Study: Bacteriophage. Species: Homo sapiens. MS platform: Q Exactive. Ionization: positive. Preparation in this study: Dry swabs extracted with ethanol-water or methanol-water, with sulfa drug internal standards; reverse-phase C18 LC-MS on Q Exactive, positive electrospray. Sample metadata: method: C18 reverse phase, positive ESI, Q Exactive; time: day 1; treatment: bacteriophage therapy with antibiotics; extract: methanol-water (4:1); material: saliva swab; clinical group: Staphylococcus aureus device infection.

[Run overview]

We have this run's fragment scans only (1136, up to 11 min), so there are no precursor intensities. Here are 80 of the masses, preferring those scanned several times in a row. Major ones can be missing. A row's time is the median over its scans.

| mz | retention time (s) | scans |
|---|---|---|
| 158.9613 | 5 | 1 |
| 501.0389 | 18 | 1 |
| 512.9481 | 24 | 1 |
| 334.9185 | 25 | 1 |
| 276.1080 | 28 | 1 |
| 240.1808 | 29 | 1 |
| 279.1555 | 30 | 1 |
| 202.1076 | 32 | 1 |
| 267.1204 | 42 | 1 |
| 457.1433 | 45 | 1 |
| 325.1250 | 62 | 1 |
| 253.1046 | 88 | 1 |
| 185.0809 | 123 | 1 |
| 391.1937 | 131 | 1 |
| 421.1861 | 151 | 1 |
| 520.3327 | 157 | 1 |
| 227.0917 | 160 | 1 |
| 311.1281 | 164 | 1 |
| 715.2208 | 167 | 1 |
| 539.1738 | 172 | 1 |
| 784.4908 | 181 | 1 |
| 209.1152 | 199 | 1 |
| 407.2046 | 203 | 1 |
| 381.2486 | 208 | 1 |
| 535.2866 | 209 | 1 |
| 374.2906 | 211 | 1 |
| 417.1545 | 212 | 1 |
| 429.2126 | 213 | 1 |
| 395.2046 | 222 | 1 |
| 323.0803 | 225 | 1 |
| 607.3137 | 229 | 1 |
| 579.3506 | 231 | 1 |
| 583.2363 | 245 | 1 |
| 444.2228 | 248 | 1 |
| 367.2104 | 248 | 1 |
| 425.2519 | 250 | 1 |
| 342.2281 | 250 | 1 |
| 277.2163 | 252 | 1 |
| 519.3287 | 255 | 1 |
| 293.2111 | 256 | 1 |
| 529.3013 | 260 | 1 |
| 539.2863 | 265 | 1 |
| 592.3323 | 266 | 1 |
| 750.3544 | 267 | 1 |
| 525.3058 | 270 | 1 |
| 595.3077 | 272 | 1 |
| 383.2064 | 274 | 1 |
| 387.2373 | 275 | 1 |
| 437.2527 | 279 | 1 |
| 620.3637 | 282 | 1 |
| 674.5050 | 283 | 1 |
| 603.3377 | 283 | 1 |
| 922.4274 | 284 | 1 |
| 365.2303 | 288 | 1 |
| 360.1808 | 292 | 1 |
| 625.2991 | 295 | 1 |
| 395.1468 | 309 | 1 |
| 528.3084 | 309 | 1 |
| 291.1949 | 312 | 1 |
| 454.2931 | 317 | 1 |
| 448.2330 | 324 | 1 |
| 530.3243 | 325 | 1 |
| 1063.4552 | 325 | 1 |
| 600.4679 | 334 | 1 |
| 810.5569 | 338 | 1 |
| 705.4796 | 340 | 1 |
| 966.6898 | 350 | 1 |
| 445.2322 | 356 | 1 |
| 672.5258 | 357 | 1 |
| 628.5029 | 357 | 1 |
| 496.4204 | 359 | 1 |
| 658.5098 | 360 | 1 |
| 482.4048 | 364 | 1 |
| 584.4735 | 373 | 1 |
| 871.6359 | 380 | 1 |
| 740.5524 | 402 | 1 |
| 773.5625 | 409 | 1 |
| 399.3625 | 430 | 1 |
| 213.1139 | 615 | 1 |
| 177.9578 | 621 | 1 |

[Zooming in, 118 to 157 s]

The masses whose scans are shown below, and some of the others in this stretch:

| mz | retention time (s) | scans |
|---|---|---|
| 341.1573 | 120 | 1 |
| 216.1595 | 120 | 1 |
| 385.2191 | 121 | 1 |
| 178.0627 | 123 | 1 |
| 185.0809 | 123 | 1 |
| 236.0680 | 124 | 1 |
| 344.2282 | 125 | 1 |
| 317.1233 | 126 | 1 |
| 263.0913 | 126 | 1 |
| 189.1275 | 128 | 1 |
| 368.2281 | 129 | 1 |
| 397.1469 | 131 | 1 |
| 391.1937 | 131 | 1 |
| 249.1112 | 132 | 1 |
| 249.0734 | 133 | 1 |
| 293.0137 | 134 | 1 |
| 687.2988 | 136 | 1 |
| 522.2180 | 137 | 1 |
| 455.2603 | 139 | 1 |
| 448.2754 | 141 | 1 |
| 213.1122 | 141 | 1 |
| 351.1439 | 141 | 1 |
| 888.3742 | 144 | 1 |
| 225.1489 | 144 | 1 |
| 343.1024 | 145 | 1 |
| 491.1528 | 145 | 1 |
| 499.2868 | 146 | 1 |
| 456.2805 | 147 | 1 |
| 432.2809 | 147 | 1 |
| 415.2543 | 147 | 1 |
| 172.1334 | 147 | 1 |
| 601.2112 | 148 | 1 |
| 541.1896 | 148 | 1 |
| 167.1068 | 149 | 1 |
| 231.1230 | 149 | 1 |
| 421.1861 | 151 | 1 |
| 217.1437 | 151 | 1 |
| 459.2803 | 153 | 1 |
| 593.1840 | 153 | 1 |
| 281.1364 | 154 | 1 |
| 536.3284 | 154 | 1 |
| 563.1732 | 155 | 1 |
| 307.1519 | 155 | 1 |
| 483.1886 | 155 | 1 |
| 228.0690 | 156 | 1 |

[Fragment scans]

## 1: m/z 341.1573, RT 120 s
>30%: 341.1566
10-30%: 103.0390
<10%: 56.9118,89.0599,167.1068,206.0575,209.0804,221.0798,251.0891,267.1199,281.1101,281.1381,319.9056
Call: Best ion formula, uncertain: C15H26NaO7+. This ion alone may not settle the call. Confidence 0.57.
Fragment ions:
  m/z 89.0599 C4H9O2+
  m/z 103.0390 C4H7O3+
  m/z 167.1068 C10H15O2+
  m/z 251.0891 C11H16NaO5+ (loss of C4H10O2)
  m/z 267.1199 C12H20NaO5+ (loss of C3H6O2)
  m/z 281.1381 C15H21O5+
  m/z 341.1566 C15H26NaO7+ (precursor)

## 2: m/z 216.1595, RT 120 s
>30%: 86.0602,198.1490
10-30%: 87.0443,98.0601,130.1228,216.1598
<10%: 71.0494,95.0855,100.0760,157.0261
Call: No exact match. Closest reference: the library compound, CCCCCC(O)C=CCNCCCC(=O)O ([M+H]+ 244.1907), shifted by -28.0313 (-C2H4). Ion C11H22NO3+, neutral C11H21NO3. The formula is firmer than the structure.
Fragment ions:
  m/z 71.0494 C4H7O+
  m/z 86.0602 C4H8NO+
  m/z 87.0443 C4H7O2+
  m/z 95.0855 C7H11+
  m/z 98.0601 C5H8NO+
  m/z 198.1490 C11H20NO2+ (loss of H2O)
  m/z 216.1598 C11H22NO3+ (precursor)

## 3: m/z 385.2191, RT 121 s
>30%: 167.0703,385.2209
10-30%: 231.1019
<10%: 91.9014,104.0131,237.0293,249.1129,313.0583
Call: Formula: undetermined. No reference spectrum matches.

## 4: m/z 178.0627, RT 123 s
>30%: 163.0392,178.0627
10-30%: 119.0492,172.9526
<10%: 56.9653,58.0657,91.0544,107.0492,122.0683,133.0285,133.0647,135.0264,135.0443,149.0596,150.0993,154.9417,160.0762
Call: Probably not a sample metabolite as such: calcium adduct ion, CaC4H14N2O3+. Confidence 0.57.

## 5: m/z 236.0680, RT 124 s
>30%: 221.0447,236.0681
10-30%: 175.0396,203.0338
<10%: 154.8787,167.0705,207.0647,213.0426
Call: Likely formula C13H11NO2 ([M+Na]+, ion C13H11NNaO2+). This ion alone may not settle the call. Confidence 0.78.
Fragment ions:
  m/z 175.0396 C11H6NNa+•
  m/z 221.0447 C12H8NNaO2+•
  m/z 236.0681 C13H11NNaO2+ (precursor)

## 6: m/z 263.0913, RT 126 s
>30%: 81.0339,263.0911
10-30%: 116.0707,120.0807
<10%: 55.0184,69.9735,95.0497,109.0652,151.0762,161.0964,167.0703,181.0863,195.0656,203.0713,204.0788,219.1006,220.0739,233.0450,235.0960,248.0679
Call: Precursor loses CO to 235.0960. Low-mass fragments fit 120.0807 C8H10N+, 116.0707 C5H10NO2+, 109.0652 C7H9O+, 95.0497 C6H7O+, 81.0339 C5H5O+, 55.0184 C3H3O+. Formula: undetermined. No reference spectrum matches.

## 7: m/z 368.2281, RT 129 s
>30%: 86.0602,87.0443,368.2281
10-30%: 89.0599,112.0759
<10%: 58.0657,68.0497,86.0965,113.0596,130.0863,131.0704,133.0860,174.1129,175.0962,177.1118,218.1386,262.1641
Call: Best ion formula, uncertain: C16H34NO8+. Confidence 0.64.
Fragment ions:
  m/z 58.0657 C3H8N+
  m/z 86.0602 C4H8NO+
  m/z 87.0443 C4H7O2+
  m/z 89.0599 C4H9O2+
  m/z 112.0759 C6H10NO+
  m/z 113.0596 C6H9O2+
  m/z 130.0863 C6H12NO2+
  m/z 131.0704 C6H11O3+
  m/z 133.0860 C6H13O3+
  m/z 174.1129 C8H16NO3+
  m/z 218.1386 C10H20NO4+
  m/z 368.2281 C16H34NO8+ (precursor)
Possible structures for C16H33NO8 [M+H]+ (probability):
  0.23 NCCCC(=O)OCCOCCOCCOCCOCCOCCO
  0.05 CC(=O)NCCOCCOCCOCCOCCOCCOCCO (in silico)
  0.72 none of these

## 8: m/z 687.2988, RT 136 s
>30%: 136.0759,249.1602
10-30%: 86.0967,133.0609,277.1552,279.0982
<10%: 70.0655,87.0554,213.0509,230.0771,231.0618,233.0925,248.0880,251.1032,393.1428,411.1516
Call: Likely formula C32H42N6O11 ([M+H]+, ion C32H43N6O11+). Confidence 1.00.
Fragment ions:
  m/z 86.0967 C5H12N+
  m/z 133.0609 C4H9N2O3+
  m/z 136.0759 C8H10NO+
  m/z 233.0925 C12H13N2O3+
  m/z 248.0880 C8H14N3O6+
  m/z 249.1602 C14H21N2O2+
  m/z 251.1032 C12H15N2O4+
  m/z 277.1552 C15H21N2O3+
  m/z 279.0982 C13H15N2O5+
  m/z 411.1516 C17H23N4O8+

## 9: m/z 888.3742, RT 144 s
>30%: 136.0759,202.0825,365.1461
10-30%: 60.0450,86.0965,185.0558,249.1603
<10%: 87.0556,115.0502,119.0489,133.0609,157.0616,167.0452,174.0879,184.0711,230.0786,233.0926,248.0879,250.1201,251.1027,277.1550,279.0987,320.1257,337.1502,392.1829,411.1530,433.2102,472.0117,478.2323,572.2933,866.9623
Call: Likely formula C39H53N9O15 ([M+H]+, ion C39H54N9O15+). Confidence 0.91. Likely class: Peptidomimetics.
Fragment ions:
  m/z 60.0450 C2H6NO+
  m/z 86.0965 C5H12N+
  m/z 87.0556 C3H7N2O+
  m/z 133.0609 C4H9N2O3+
  m/z 136.0759 C8H10NO+
  m/z 157.0616 C6H9N2O3+
  m/z 167.0452 C7H7N2O3+
  m/z 174.0879 C6H12N3O3+
  m/z 185.0558 C7H9N2O4+
  m/z 202.0825 C7H12N3O4+
  m/z 248.0879 C8H14N3O6+
  m/z 249.1603 C14H21N2O2+
  m/z 277.1550 C15H21N2O3+
  m/z 320.1257 C16H14N7O+
  m/z 411.1530 C18H19N8O4+
  m/z 478.2323 C23H28N9O3+

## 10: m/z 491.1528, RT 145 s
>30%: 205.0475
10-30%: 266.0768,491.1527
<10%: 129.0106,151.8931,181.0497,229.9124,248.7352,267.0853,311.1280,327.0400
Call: Likely formula C22H28O11 ([M+Na]+, ion C22H28NaO11+). Confidence 0.96.
Fragment ions:
  m/z 205.0475 C9H10NaO4+
  m/z 266.0768 C11H15NaO6+•
  m/z 491.1527 C22H28NaO11+ (precursor)
Possible structures for C22H28O11 [M+Na]+ (probability):
  0.19 COc1cc(C(=O)C(CO)Oc2c(OC)cc(C(O)C(O)CO)cc2OC)cc(OC)c1O (in silico)
  0.81 none of these

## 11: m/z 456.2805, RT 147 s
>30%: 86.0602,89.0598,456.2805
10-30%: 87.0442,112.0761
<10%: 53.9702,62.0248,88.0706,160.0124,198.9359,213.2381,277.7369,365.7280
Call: Best ion formula, uncertain: C20H42NO10+. This ion alone may not settle the call. Confidence 0.82.
Fragment ions:
  m/z 86.0602 C4H8NO+
  m/z 87.0442 C4H7O2+
  m/z 89.0598 C4H9O2+
  m/z 112.0761 C6H10NO+
  m/z 456.2805 C20H42NO10+ (precursor)

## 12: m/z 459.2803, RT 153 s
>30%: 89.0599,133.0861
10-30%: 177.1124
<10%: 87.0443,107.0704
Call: Composition C20H43O11+; not identified further. Confidence 0.99. Likely class: Organooxygen compounds.
Fragment ions:
  m/z 87.0443 C4H7O2+
  m/z 89.0599 C4H9O2+
  m/z 133.0861 C6H13O3+
  m/z 177.1124 C8H17O4+

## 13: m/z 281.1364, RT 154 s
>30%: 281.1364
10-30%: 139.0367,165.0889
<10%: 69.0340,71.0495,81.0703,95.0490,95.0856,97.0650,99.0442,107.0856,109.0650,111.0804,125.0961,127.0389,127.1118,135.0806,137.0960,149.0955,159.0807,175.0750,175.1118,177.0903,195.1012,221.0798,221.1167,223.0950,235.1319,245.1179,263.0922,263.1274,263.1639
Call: Likely formula C13H22O5 ([M+Na]+, ion C13H22NaO5+). Confidence 0.72.
Fragment ions:
  m/z 69.0340 C4H5O+
  m/z 71.0495 C4H7O+
  m/z 81.0703 C6H9+
  m/z 95.0490 C6H7O+
  m/z 95.0856 C7H11+
  m/z 97.0650 C6H9O+
  m/z 99.0442 C5H7O2+
  m/z 107.0856 C8H11+
  m/z 109.0650 C7H9O+
  m/z 127.0389 C6H7O3+
  m/z 127.1118 C8H15O+
  m/z 135.0806 C9H11O+
  m/z 137.0960 C9H13O+
  m/z 139.0367 C5H8NaO3+
  m/z 159.0807 C11H11O+
  m/z 165.0889 C8H14NaO2+
  m/z 175.1118 C12H15O+
  m/z 177.0903 C11H13O2+
  m/z 195.1012 C11H15O3+
  m/z 221.1167 C13H17O3+
  m/z 223.0950 C10H16NaO4+ (loss of C3H6O)
  m/z 281.1364 C13H22NaO5+ (precursor)

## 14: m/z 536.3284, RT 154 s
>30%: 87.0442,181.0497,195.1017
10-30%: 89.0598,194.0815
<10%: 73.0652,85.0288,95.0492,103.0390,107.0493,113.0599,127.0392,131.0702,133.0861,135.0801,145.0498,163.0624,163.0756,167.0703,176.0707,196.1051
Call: Likely formula C22H46O13 ([M+NH4]+, ion C22H50NO13+). A better scan would help confirm this. Confidence 0.78.
Fragment ions:
  m/z 87.0442 C4H7O2+
  m/z 89.0598 C4H9O2+
  m/z 107.0493 C7H7O+
  m/z 113.0599 C6H9O2+
  m/z 127.0392 C6H7O3+
  m/z 131.0702 C6H11O3+
  m/z 133.0861 C6H13O3+
  m/z 163.0756 C10H11O2+
  m/z 167.0703 C9H11O3+
  m/z 176.0707 C10H10NO2+
  m/z 181.0497 C9H9O4+
  m/z 194.0815 C10H12NO3+
  m/z 195.1017 C11H15O3+

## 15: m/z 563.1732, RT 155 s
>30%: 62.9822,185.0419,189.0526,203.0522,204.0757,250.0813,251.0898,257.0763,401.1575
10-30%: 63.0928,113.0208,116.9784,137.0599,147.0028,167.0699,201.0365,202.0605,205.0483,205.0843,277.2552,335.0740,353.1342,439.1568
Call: Best ion formula, uncertain: C25H32NaO13+. A better scan would help confirm this. Confidence 0.75.
Fragment ions:
  m/z 113.0208 C3H6NaO3+
  m/z 137.0599 C8H9O2+
  m/z 167.0699 C9H11O3+
  m/z 185.0419 C6H10NaO5+
  m/z 189.0526 C9H10NaO3+
  m/z 201.0365 C6H10NaO6+
  m/z 202.0605 C10H11NaO3+•
  m/z 203.0522 C6H12NaO6+
  m/z 204.0757 C10H13NaO3+•
  m/z 205.0483 C9H10NaO4+
  m/z 205.0843 C10H14NaO3+
  m/z 250.0813 C11H15NaO5+•
  m/z 251.0898 C11H16NaO5+
  m/z 335.0740 C14H16NaO8+
  m/z 401.1575 C20H26NaO7+
  m/z 439.1568 C19H28NaO10+

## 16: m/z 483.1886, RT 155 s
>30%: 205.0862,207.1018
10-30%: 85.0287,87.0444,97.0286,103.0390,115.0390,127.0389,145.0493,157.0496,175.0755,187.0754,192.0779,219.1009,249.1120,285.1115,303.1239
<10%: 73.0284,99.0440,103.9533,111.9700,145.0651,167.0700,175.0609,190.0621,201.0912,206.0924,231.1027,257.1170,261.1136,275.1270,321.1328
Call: Low-mass fragments fit 157.0496 C7H9O4+, 127.0389 C6H7O3+, 115.0390 C5H7O3+, 103.0390 C4H7O3+, 99.0440 C5H7O2+, 97.0286 C5H5O2+, 87.0444 C4H7O2+, 85.0287 C4H5O2+. Formula: undetermined. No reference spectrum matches.

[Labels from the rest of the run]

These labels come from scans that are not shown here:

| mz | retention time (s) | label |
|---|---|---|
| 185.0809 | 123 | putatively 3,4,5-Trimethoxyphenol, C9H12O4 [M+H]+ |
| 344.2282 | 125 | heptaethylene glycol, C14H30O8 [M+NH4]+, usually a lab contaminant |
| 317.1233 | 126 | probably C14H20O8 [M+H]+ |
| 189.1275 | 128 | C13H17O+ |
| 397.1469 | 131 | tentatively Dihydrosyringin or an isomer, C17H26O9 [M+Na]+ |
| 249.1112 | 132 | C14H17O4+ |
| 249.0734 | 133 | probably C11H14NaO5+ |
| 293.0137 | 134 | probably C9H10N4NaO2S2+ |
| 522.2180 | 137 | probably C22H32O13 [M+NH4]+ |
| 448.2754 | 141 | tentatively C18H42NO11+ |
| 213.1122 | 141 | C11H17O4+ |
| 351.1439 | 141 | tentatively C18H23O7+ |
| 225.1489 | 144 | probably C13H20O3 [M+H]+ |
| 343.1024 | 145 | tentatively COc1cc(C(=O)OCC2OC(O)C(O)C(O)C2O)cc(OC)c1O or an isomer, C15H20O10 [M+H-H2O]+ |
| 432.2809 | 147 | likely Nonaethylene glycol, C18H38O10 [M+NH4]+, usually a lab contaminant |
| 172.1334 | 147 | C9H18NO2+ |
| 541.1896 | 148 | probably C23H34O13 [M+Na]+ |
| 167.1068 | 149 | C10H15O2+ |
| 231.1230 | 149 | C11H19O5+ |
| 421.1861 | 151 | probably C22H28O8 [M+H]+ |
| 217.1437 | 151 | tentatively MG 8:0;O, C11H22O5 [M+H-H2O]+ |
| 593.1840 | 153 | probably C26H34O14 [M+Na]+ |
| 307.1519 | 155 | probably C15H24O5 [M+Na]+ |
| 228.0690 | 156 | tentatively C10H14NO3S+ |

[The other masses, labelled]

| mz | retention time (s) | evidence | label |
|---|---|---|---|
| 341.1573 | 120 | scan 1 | tentatively C15H26NaO7+ |
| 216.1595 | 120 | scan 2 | probably C11H21NO3 [M+H]+ |
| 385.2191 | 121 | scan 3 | unknown |
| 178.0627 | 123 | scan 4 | probably a calcium adduct ion |
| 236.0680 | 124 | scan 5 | probably C13H11NO2 [M+Na]+ |
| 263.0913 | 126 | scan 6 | unknown |
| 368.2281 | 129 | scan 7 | tentatively C16H34NO8+ |
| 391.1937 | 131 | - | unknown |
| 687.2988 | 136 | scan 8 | probably C32H42N6O11 [M+H]+ |
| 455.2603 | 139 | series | probably an ethoxylated polymer, one of a series 44.026 Da apart in neutral mass |
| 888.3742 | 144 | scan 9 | probably C39H53N9O15 [M+H]+ |
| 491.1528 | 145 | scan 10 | probably C22H28O11 [M+Na]+ |
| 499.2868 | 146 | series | probably an ethoxylated polymer, one of a series 44.026 Da apart in neutral mass |
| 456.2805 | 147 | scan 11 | tentatively C20H42NO10+ |
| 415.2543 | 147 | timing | probably [M+H]+ of the molecule that gives 432.2809 (likely Nonaethylene glycol), usually a lab contaminant |
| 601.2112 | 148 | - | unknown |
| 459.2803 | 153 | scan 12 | C20H43O11+, in a PEG-type series, so probably a contaminant |
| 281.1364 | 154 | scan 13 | probably C13H22O5 [M+Na]+ |
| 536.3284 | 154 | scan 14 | probably C22H46O13 [M+NH4]+ |
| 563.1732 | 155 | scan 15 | tentatively C25H32NaO13+ |
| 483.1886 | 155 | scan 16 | unknown |

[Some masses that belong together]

- At 147 s, 2 masses probably come from one molecule, likely Nonaethylene glycol (C18H38O10), usually a lab contaminant: 432.2809 [M+NH4]+ and 415.2543 [M+H]+.